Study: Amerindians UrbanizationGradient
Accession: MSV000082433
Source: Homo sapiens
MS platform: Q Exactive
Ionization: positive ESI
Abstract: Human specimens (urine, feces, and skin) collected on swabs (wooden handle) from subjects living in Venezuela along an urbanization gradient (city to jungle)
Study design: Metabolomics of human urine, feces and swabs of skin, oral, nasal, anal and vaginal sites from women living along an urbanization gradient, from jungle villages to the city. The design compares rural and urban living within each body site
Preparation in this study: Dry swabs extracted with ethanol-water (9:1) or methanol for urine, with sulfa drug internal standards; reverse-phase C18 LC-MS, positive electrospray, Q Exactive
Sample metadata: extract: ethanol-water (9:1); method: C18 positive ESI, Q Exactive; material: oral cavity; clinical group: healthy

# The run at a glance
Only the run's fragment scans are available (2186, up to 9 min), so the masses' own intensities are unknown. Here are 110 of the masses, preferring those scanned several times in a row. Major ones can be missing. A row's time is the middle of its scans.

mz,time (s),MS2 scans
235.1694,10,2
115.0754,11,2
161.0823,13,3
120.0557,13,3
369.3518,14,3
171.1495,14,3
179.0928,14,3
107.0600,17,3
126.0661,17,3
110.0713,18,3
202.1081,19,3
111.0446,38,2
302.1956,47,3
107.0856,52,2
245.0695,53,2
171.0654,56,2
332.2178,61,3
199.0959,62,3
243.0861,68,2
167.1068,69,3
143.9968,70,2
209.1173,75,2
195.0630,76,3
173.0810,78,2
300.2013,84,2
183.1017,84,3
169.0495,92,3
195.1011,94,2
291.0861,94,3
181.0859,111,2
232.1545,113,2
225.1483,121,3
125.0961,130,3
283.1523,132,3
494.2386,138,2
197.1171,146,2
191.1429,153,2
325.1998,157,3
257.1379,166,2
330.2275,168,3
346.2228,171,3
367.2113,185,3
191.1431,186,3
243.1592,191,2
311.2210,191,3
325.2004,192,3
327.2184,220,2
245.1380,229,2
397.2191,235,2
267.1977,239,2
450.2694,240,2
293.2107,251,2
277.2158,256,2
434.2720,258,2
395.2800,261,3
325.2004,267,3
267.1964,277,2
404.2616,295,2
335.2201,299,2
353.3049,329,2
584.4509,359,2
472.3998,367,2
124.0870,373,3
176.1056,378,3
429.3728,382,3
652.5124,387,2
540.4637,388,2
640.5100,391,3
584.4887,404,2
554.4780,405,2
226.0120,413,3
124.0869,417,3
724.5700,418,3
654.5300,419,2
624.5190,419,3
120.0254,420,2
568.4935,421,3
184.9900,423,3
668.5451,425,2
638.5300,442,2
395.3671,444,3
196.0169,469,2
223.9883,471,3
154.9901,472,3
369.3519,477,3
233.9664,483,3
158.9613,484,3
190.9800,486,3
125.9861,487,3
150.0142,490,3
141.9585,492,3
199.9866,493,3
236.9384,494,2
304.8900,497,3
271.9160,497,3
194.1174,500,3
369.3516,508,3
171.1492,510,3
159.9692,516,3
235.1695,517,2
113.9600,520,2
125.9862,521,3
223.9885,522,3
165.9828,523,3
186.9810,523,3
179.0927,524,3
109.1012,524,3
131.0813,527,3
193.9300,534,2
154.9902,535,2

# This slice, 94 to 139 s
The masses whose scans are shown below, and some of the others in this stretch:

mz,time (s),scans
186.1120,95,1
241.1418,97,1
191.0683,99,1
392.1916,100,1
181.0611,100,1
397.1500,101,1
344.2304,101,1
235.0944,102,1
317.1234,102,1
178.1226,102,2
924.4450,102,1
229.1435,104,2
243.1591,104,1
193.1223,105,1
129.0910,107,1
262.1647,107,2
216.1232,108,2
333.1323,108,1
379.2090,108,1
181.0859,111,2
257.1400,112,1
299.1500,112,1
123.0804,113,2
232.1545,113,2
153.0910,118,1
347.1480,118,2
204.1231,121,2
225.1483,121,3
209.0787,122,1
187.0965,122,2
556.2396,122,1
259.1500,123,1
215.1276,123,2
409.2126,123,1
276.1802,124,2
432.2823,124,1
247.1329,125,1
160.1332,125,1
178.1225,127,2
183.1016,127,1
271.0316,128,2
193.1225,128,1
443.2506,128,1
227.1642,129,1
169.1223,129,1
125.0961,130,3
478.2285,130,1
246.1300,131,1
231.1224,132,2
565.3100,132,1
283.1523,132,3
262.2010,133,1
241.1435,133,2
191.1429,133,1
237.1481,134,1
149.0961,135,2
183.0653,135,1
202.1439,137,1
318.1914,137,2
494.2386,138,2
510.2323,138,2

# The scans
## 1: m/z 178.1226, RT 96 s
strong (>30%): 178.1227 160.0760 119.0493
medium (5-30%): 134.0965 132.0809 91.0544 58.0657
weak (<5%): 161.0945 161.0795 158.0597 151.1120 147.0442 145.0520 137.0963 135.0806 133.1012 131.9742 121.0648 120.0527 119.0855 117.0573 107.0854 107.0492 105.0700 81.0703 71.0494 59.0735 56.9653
C11H16NO+; most likely C11H16NO as [M]+. No structure assigned.
Candidates for C11H16NO [M]+, with the chance of each:
- (2-formylphenyl)methyl-trimethylazanium, C[N+](C)(C)Cc1ccccc1C=O, p=19%
- (3-formylphenyl)methyl-trimethylazanium, C[N+](C)(C)Cc1cccc(C=O)c1, p=5%
- trimethyl(phenacyl)azanium, C[N+](C)(C)CC(=O)c1ccccc1, p=3%
- other, p=73%
Peaks:
- m/z 58.0657 C3H8N+
- m/z 91.0544 C7H7+ loss of C4H9NO
- m/z 119.0493 C8H7O+ loss of C3H9N
- m/z 132.0809 C9H10N+ loss of C2H6O
- m/z 134.0965 C9H12N+ loss of C2H4O
- m/z 178.1227 precursor

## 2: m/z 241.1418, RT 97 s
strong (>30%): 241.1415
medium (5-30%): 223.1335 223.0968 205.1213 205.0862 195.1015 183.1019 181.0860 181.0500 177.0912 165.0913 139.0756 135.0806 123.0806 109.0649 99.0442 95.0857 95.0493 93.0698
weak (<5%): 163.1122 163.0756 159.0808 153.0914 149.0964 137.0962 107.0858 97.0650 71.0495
Precursor loses 2 H2O to 205.1213. Small ions: 149.0964 C10H13O+, 107.0858 C8H11+, 99.0442 C5H7O2+, 97.0650 C6H9O+, 95.0857 C7H11+, 95.0493 C6H7O+, 93.0698 C7H9+, 71.0495 C4H7O+.

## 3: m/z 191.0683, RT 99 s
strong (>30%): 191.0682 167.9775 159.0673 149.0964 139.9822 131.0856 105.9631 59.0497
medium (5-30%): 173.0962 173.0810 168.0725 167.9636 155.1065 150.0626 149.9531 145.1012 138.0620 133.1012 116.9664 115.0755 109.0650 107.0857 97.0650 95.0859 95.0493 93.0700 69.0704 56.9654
Best ion formula, uncertain: C9H12NaO3+. A better scan would help confirm this. Much of the strong signal is not assigned to this ion.

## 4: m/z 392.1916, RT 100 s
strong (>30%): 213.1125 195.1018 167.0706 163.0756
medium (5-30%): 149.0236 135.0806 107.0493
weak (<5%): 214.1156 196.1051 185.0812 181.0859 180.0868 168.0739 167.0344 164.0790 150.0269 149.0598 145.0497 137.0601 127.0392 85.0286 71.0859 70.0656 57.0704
Tentatively Dihydrosyringin, COc1cc(CCCO)cc(OC)c1OC1OC(CO)C(O)C(O)C1O or a related isomer (C17H26O9, [M+NH4]+).
Peaks:
- m/z 85.0286 C4H5O2+
- m/z 107.0493 C7H7O+
- m/z 135.0806 C9H11O+
- m/z 149.0236 C8H5O3+
- m/z 163.0756 C10H11O2+
- m/z 167.0706 C9H11O3+
- m/z 195.1018 C11H15O3+
- m/z 213.1125 C11H17O4+

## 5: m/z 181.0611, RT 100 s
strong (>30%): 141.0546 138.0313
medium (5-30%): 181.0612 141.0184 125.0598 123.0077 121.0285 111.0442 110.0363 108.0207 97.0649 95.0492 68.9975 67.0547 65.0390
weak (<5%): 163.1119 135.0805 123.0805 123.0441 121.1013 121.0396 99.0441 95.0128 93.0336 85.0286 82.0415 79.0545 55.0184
Best ion formula, uncertain: C8H9N2O3+.
Peaks:
- m/z 65.0390 C5H5+
- m/z 67.0547 C5H7+
- m/z 68.9975 C3HO2+
- m/z 93.0336 C6H5O+ loss of C2H4N2O2
- m/z 95.0492 C6H7O+ loss of C2H2N2O2
- m/z 97.0649 C6H9O+ loss of C2N2O2
- m/z 108.0207 C6H4O2+•
- m/z 111.0442 C6H7O2+ loss of C2H2N2O
- m/z 121.0285 C7H5O2+ loss of CH4N2O
- m/z 125.0598 C7H9O2+ loss of CN2O
- m/z 138.0313 C7H6O3+•
- m/z 141.0546 C7H9O3+ loss of CN2
- m/z 181.0612 precursor

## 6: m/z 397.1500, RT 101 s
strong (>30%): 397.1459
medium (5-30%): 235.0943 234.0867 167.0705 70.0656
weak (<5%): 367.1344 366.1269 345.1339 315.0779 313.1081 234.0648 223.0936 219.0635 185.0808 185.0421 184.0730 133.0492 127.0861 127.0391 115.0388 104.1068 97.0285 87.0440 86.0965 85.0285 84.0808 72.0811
Small ions: 115.0388 C5H7O3+, 86.0965 C5H12N+, 85.0285 C4H5O2+, 70.0656 C4H8N+.

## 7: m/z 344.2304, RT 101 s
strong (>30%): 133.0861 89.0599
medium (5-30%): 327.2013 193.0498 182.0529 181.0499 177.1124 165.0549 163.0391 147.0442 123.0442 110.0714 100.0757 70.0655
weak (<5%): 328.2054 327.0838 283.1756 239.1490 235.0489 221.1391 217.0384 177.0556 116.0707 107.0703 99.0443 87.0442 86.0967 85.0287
[M+NH4]+ of C14H30O8, probably heptaethylene glycol, OCCOCCOCCOCCOCCOCCOCCO.
Candidates for C14H30O8 [M+NH4]+, with the chance of each:
- heptaethylene glycol, OCCOCCOCCOCCOCCOCCOCCO, p=80%
- other, p=20%
Peaks:
- m/z 89.0599 C4H9O2+ from *CCOCCO
- m/z 123.0442 C7H7O2+
- m/z 147.0442 C9H7O2+
- m/z 165.0549 C9H9O3+
- m/z 177.1124 C8H17O4+ from *CCOCCOCCOCCO
- m/z 327.2013 C14H31O8+ loss of NH3

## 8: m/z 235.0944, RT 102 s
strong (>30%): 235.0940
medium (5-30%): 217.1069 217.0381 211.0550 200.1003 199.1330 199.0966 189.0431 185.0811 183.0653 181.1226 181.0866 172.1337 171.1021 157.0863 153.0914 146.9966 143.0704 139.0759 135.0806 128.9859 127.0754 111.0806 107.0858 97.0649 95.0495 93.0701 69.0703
Best ion formula, uncertain: C11H16NaO4+.
Peaks:
- m/z 69.0703 C5H9+
- m/z 93.0701 C7H9+
- m/z 95.0495 C6H7O+
- m/z 97.0649 C6H9O+
- m/z 107.0858 C8H11+
- m/z 111.0806 C7H11O+
- m/z 127.0754 C7H11O2+
- m/z 135.0806 C9H11O+
- m/z 139.0759 C8H11O2+ loss of C3H5NaO2
- m/z 143.0704 C7H11O3+ loss of C4H5NaO
- m/z 153.0914 C9H13O2+ loss of C2H3NaO2
- m/z 157.0863 C8H13O3+ loss of C3H3NaO
- m/z 171.1021 C9H15O3+ loss of C2HNaO
- m/z 181.0866 C10H13O3+ loss of CH3NaO
- m/z 183.0653 C9H11O4+ loss of C2H5Na
- m/z 185.0811 C9H13O4+ loss of C2H3Na
- m/z 199.0966 C10H15O4+ loss of CHNa
- m/z 235.0940 precursor

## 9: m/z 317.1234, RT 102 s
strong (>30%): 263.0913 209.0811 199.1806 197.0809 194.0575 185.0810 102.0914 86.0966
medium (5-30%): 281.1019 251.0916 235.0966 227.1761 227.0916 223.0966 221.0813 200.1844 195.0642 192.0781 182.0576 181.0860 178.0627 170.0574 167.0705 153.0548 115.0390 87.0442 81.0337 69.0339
Precursor loses 2 H2O to 281.1019, 3 H2O to 263.0913, C5H8O4 to 185.0810. Small ions: 153.0548 C8H9O3+, 115.0390 C5H7O3+, 87.0442 C4H7O2+, 86.0966 C5H12N+, 81.0337 C5H5O+, 69.0339 C4H5O+.

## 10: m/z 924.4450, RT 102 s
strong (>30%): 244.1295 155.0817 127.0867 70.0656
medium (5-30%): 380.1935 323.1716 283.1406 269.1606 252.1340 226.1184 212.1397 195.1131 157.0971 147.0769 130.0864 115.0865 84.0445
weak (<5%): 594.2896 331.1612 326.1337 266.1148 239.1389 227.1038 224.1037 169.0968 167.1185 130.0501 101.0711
Small ions: 155.0817 C7H11N2O2+, 115.0865 C5H11N2O+, 84.0445 C4H6NO+, 70.0656 C4H8N+.

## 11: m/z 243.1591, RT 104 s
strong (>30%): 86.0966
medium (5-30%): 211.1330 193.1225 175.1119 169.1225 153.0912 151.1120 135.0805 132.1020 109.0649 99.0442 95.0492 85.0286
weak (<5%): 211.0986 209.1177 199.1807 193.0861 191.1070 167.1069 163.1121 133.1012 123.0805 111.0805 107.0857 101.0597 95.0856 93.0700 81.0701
Precursor loses CH4O to 211.1330. Small ions: 151.1120 C10H15O+, 86.0966 C5H12N+, 85.0286 C4H5O2+.

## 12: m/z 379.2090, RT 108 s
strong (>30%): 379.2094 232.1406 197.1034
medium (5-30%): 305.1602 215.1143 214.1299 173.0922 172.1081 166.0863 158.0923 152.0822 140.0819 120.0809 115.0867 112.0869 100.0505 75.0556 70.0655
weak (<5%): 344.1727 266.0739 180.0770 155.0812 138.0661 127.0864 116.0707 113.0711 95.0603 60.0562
Likely Gly-Arg-Phe, NCC(=O)NC(CCCN=C(N)N)C(=O)NC(Cc1ccccc1)C(=O)O or a close isomer (C17H26N6O4, [M+H]+).
Peaks:
- m/z 70.0655 C4H8N+
- m/z 75.0556 C2H7N2O+
- m/z 95.0603 C5H7N2+
- m/z 100.0505 C3H6N3O+
- m/z 112.0869 C5H10N3+
- m/z 113.0711 C5H9N2O+
- m/z 115.0867 C5H11N2O+
- m/z 120.0809 C8H10N+
- m/z 127.0864 C6H11N2O+
- m/z 138.0661 C6H8N3O+
- m/z 140.0819 C6H10N3O+
- m/z 152.0822 C7H10N3O+
- m/z 158.0923 C6H12N3O2+
- m/z 166.0863 C9H12NO2+
- m/z 172.1081 C7H14N3O2+
- m/z 173.0922 C7H13N2O3+
- m/z 197.1034 C8H13N4O2+
- m/z 214.1299 C8H16N5O2+
- m/z 215.1143 C8H15N4O3+
- m/z 232.1406 C8H18N5O3+
- m/z 305.1602 C15H21N4O3+ loss of C2H6N2O
- m/z 379.2094 precursor

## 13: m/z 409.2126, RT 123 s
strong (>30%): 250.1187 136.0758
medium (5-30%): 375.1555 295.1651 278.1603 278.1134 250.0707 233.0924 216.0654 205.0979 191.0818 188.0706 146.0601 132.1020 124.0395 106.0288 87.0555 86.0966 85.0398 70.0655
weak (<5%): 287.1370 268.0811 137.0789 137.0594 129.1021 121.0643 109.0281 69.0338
Ranked ion formulas (unconfirmed): C24H29N2O4+ 0.83. If right, neutral C24H28N2O4, [M+H]+. Under C24H29N2O4+: assigned ions: 295.1651 C15H23N2O4+, 233.0924 C12H13N2O3+, 216.0654 C12H10NO3+, 205.0979 C11H13N2O2+, 191.0818 C10H11N2O2+, 188.0706 C11H10NO2+, 146.0601 C9H8NO+, 136.0758 C8H10NO+, 132.1020 C6H14NO2+, 124.0395 C6H6NO2+, 106.0288 C6H4NO+, 87.0555 C3H7N2O+, 86.0966 C5H12N+, 85.0398 C3H5N2O+, 70.0655 C4H8N+.

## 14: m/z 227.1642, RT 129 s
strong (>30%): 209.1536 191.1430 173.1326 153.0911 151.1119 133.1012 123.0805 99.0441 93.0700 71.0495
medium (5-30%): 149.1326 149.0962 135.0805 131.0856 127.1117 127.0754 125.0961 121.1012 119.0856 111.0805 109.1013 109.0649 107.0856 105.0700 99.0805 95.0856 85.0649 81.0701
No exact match. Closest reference: 7-methylidene-10-oxo-4-propan-2-ylundec-5-enoic acid, C=C(C=CC(CCC(=O)O)C(C)C)CCC(C)=O ([M+H]+ 253.1798), shifted by -26.0157 (-C2H2). Likely C13H22O3, observed as [M+H]+. The scaffold is a hypothesis.
Peaks:
- m/z 71.0495 C4H7O+
- m/z 81.0701 C6H9+
- m/z 85.0649 C5H9O+
- m/z 93.0700 C7H9+
- m/z 95.0856 C7H11+
- m/z 99.0441 C5H7O2+
- m/z 105.0700 C8H9+
- m/z 107.0856 C8H11+
- m/z 109.0649 C7H9O+
- m/z 109.1013 C8H13+
- m/z 111.0805 C7H11O+
- m/z 119.0856 C9H11+
- m/z 127.0754 C7H11O2+
- m/z 127.1117 C8H15O+
- m/z 131.0856 C10H11+
- m/z 149.0962 C10H13O+
- m/z 149.1326 C11H17+ loss of C2H6O3
- m/z 151.1119 C10H15O+ loss of C3H8O2
- m/z 153.0911 C9H13O2+ loss of C4H10O
- m/z 173.1326 C13H17+ loss of 3 H2O
- m/z 191.1430 C13H19O+ loss of 2 H2O
- m/z 209.1536 C13H21O2+ loss of H2O

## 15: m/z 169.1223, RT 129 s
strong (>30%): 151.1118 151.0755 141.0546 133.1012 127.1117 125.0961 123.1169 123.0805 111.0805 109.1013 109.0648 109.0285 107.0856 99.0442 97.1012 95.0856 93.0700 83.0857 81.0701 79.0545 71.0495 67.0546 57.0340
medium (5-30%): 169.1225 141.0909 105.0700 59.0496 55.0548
Ion formula C10H17O2+; adduct and structure open.
Peaks:
- m/z 55.0548 C4H7+
- m/z 57.0340 C3H5O+
- m/z 59.0496 C3H7O+
- m/z 67.0546 C5H7+
- m/z 71.0495 C4H7O+ loss of C6H10O
- m/z 79.0545 C6H7+ loss of C4H10O2
- m/z 81.0701 C6H9+ loss of C4H8O2
- m/z 83.0857 C6H11+ loss of C4H6O2
- m/z 93.0700 C7H9+ loss of C3H8O2
- m/z 95.0856 C7H11+ loss of C3H6O2
- m/z 97.1012 C7H13+ loss of C3H4O2
- m/z 99.0442 C5H7O2+ loss of C5H10
- m/z 105.0700 C8H9+
- m/z 107.0856 C8H11+ loss of C2H6O2
- m/z 109.0648 C7H9O+ loss of C3H8O
- m/z 109.1013 C8H13+ loss of C2H4O2
- m/z 111.0805 C7H11O+ loss of C3H6O
- m/z 123.1169 C9H15+ loss of CH2O2
- m/z 127.1117 C8H15O+ loss of C2H2O
- m/z 141.0909 C8H13O2+ loss of C2H4
- m/z 151.1118 C10H15O+ loss of H2O
- m/z 169.1225 precursor

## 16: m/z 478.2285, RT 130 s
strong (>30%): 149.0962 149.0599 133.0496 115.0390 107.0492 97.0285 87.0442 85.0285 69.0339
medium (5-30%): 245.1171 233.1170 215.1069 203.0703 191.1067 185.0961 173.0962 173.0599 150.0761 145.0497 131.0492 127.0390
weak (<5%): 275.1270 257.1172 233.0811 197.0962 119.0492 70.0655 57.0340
C21H32O11, [M+NH4]+, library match (level 2). SMILES CC(CCc1ccc(O)cc1)OC1OC(COC2OCC(O)(CO)C2O)C(O)C(O)C1O Stereochemistry is not determined.
Peaks:
- m/z 57.0340 C3H5O+
- m/z 69.0339 C4H5O+
- m/z 85.0285 C4H5O2+
- m/z 87.0442 C4H7O2+
- m/z 97.0285 C5H5O2+
- m/z 107.0492 C7H7O+
- m/z 115.0390 C5H7O3+
- m/z 119.0492 C8H7O+
- m/z 127.0390 C6H7O3+
- m/z 131.0492 C9H7O+
- m/z 133.0496 C5H9O4+
- m/z 145.0497 C6H9O4+
- m/z 149.0599 C9H9O2+
- m/z 149.0962 C10H13O+
- m/z 150.0761 C5H12NO4+
- m/z 173.0599 C11H9O2+
- m/z 173.0962 C12H13O+
- m/z 185.0961 C13H13O+
- m/z 191.1067 C12H15O2+
- m/z 197.0962 C14H13O+
- m/z 203.0703 C12H11O3+
- m/z 215.1069 C14H15O2+
- m/z 233.0811 C13H13O4+
- m/z 233.1170 C14H17O3+
- m/z 245.1171 C15H17O3+

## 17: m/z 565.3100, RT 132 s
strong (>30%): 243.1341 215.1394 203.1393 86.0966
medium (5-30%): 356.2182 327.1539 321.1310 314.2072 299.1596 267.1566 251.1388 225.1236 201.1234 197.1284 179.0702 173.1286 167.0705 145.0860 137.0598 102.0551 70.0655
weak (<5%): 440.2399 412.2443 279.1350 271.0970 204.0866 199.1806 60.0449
Small ions: 102.0551 C4H8NO2+, 86.0966 C5H12N+, 70.0655 C4H8N+.

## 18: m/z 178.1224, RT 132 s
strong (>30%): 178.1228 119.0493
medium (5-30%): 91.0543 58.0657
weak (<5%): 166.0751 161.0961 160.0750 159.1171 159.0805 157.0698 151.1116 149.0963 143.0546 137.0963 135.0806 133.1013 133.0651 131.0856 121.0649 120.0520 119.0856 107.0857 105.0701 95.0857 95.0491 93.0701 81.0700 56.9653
Ion formula C11H16NO+; adduct and structure open.
Candidates for C11H16NO [M]+, with the chance of each:
- (2-formylphenyl)methyl-trimethylazanium, C[N+](C)(C)Cc1ccccc1C=O, p=16%
- trimethyl(phenacyl)azanium, C[N+](C)(C)CC(=O)c1ccccc1, p=9%
- (3-formylphenyl)methyl-trimethylazanium, C[N+](C)(C)Cc1cccc(C=O)c1, p=6%
- other, p=69%
Peaks:
- m/z 58.0657 C3H8N+
- m/z 91.0543 C7H7+ loss of C4H9NO
- m/z 93.0701 C7H9+ loss of C4H7NO
- m/z 95.0491 C6H7O+ loss of C5H9N
- m/z 105.0701 C8H9+ loss of C3H7NO
- m/z 107.0857 C8H11+ loss of C3H5NO
- m/z 119.0493 C8H7O+ loss of C3H9N
- m/z 119.0856 C9H11+ loss of C2H5NO
- m/z 131.0856 C10H11+ loss of CH5NO
- m/z 133.0651 C9H9O+ loss of C2H7N
- m/z 137.0963 C9H13O+ loss of C2H3N
- m/z 149.0963 C10H13O+ loss of CH3N
- m/z 161.0961 C11H13O+ loss of NH3
- m/z 178.1228 precursor

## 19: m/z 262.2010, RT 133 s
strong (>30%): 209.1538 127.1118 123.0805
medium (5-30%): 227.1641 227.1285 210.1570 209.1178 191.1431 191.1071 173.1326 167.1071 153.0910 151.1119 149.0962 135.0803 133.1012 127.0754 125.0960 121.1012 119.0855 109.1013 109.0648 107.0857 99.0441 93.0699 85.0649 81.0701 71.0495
C13H28NO4+; most likely C13H24O4 as [M+NH4]+. No structure assigned.
Peaks:
- m/z 71.0495 C4H7O+
- m/z 81.0701 C6H9+
- m/z 85.0649 C5H9O+
- m/z 93.0699 C7H9+
- m/z 99.0441 C5H7O2+
- m/z 107.0857 C8H11+
- m/z 109.0648 C7H9O+
- m/z 109.1013 C8H13+
- m/z 119.0855 C9H11+
- m/z 127.0754 C7H11O2+
- m/z 127.1118 C8H15O+
- m/z 135.0803 C9H11O+
- m/z 149.0962 C10H13O+
- m/z 151.1119 C10H15O+
- m/z 167.1071 C10H15O2+
- m/z 173.1326 C13H17+
- m/z 191.1431 C13H19O+
- m/z 209.1538 C13H21O2+ loss of 2 H2O + NH3
- m/z 227.1641 C13H23O3+ loss of H2O + NH3

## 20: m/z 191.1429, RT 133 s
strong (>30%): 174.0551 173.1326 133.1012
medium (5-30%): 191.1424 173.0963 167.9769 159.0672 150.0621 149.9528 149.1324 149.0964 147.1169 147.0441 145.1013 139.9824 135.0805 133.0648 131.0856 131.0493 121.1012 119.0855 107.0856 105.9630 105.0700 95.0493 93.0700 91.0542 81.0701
Ion formula C13H19O+; adduct and structure open.
Peaks:
- m/z 81.0701 C6H9+
- m/z 91.0542 C7H7+
- m/z 93.0700 C7H9+ loss of C6H10O
- m/z 95.0493 C6H7O+ loss of C7H12
- m/z 105.0700 C8H9+ loss of C5H10O
- m/z 107.0856 C8H11+ loss of C5H8O
- m/z 119.0855 C9H11+ loss of C4H8O
- m/z 131.0856 C10H11+ loss of C3H8O
- m/z 133.0648 C9H9O+ loss of C4H10
- m/z 135.0805 C9H11O+ loss of C4H8
- m/z 145.1013 C11H13+ loss of C2H6O
- m/z 147.1169 C11H15+ loss of C2H4O
- m/z 149.0964 C10H13O+ loss of C3H6
- m/z 149.1324 C11H17+ loss of C2H2O
- m/z 173.1326 C13H17+ loss of H2O
- m/z 191.1424 precursor

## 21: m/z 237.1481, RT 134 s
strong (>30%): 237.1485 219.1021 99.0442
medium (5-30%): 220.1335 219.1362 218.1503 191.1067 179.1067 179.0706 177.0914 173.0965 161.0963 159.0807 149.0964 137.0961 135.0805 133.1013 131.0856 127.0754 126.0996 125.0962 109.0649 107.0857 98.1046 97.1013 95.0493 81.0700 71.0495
Ion formula C14H21O3+; adduct and structure open.
Peaks:
- m/z 71.0495 C4H7O+
- m/z 81.0700 C6H9+
- m/z 95.0493 C6H7O+
- m/z 97.1013 C7H13+
- m/z 99.0442 C5H7O2+
- m/z 107.0857 C8H11+
- m/z 109.0649 C7H9O+
- m/z 127.0754 C7H11O2+
- m/z 131.0856 C10H11+
- m/z 135.0805 C9H11O+
- m/z 137.0961 C9H13O+
- m/z 149.0964 C10H13O+ loss of C4H8O2
- m/z 159.0807 C11H11O+
- m/z 161.0963 C11H13O+ loss of C3H8O2
- m/z 173.0965 C12H13O+
- m/z 177.0914 C11H13O2+ loss of C3H8O
- m/z 179.0706 C10H11O3+ loss of C4H10
- m/z 179.1067 C11H15O2+ loss of C3H6O
- m/z 191.1067 C12H15O2+ loss of C2H6O
- m/z 237.1485 precursor

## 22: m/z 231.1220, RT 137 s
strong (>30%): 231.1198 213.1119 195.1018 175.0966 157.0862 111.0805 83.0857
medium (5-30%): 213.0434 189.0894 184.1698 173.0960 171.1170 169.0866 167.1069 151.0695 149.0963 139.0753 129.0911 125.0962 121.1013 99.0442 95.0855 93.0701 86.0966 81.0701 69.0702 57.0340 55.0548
Ion formula C11H19O5+; adduct and structure open.
Peaks:
- m/z 55.0548 C4H7+
- m/z 57.0340 C3H5O+
- m/z 69.0702 C5H9+
- m/z 81.0701 C6H9+
- m/z 83.0857 C6H11+
- m/z 93.0701 C7H9+
- m/z 95.0855 C7H11+
- m/z 99.0442 C5H7O2+
- m/z 111.0805 C7H11O+
- m/z 129.0911 C7H13O2+
- m/z 139.0753 C8H11O2+ loss of C3H8O3
- m/z 149.0963 C10H13O+
- m/z 157.0862 C8H13O3+ loss of C3H6O2
- m/z 167.1069 C10H15O2+ loss of CH2O2 + H2O
- m/z 169.0866 C9H13O3+ loss of C2H6O2
- m/z 175.0966 C8H15O4+ loss of C3H4O
- m/z 195.1018 C11H15O3+ loss of 2 H2O
- m/z 213.1119 C11H17O4+ loss of H2O

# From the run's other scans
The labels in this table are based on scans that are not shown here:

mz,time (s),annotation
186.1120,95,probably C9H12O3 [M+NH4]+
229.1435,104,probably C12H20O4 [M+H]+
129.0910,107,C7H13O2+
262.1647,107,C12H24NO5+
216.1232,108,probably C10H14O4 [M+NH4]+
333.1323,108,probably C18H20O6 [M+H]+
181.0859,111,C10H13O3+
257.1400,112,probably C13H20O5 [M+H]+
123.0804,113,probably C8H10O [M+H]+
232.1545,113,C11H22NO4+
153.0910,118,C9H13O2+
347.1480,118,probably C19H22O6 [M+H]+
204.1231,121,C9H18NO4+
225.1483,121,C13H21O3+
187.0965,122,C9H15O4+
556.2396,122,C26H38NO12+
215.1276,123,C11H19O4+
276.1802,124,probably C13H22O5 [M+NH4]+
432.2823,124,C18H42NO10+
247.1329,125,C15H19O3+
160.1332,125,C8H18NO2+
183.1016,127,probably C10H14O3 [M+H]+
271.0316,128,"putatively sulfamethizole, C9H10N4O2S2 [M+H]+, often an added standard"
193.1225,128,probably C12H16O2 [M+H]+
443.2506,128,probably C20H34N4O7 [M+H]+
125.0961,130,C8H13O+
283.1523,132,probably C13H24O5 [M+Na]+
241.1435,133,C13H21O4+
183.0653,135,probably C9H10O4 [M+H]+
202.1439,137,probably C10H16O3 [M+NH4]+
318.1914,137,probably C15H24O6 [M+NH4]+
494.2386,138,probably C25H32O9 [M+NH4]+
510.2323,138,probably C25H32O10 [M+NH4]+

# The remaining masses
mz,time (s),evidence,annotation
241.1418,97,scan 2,unknown
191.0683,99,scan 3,tentatively C9H12NaO3+ (the spectrum may be mixed)
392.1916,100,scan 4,"tentatively Dihydrosyringin or an isomer, C17H26O9 [M+NH4]+"
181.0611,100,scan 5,tentatively C8H9N2O3+
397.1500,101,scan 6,unknown
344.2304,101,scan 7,"likely heptaethylene glycol, C14H30O8 [M+NH4]+, usually a lab contaminant"
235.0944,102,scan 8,tentatively C11H16NaO4+
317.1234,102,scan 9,unknown
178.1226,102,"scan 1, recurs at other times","probably C11H16NO [M]+ (perhaps background, or a peak's tail)"
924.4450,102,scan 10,unknown
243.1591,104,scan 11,unknown
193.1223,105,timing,probably [M+H-2H2O]+ of the molecule that gives 229.1435 (C12H20O4)
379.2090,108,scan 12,"likely Gly-Arg-Phe or an isomer, C17H26N6O4 [M+H]+"
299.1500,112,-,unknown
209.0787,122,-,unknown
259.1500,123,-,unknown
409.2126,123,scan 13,unknown
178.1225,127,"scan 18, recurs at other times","C11H16NO+ (perhaps background, or a peak's tail)"
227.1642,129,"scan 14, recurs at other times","probably C13H22O3 [M+H]+ (perhaps background, or a peak's tail)"
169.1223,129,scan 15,C10H17O2+
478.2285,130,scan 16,"putatively CC(CCc1ccc(O)cc1)OC1OC(COC2OCC(O)(CO)C2O)C(O)C(O)C1O or an isomer, C21H32O11 [M+NH4]+"
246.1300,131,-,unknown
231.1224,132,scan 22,C11H19O5+
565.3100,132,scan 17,unknown
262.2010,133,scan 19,probably C13H24O4 [M+NH4]+
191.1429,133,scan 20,C13H19O+
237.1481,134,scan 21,C14H21O3+
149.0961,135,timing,probably [M+H-2H2O]+ of the molecule that gives 202.1439 (C10H16O3)

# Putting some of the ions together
- At 104 s, 2 masses probably come from one molecule, C12H20O4: 229.1435 [M+H]+ and 193.1223 [M+H-2H2O]+.
- At 137 s, 2 masses probably come from one molecule, C10H16O3: 202.1439 [M+NH4]+ and 149.0961 [M+H-2H2O]+.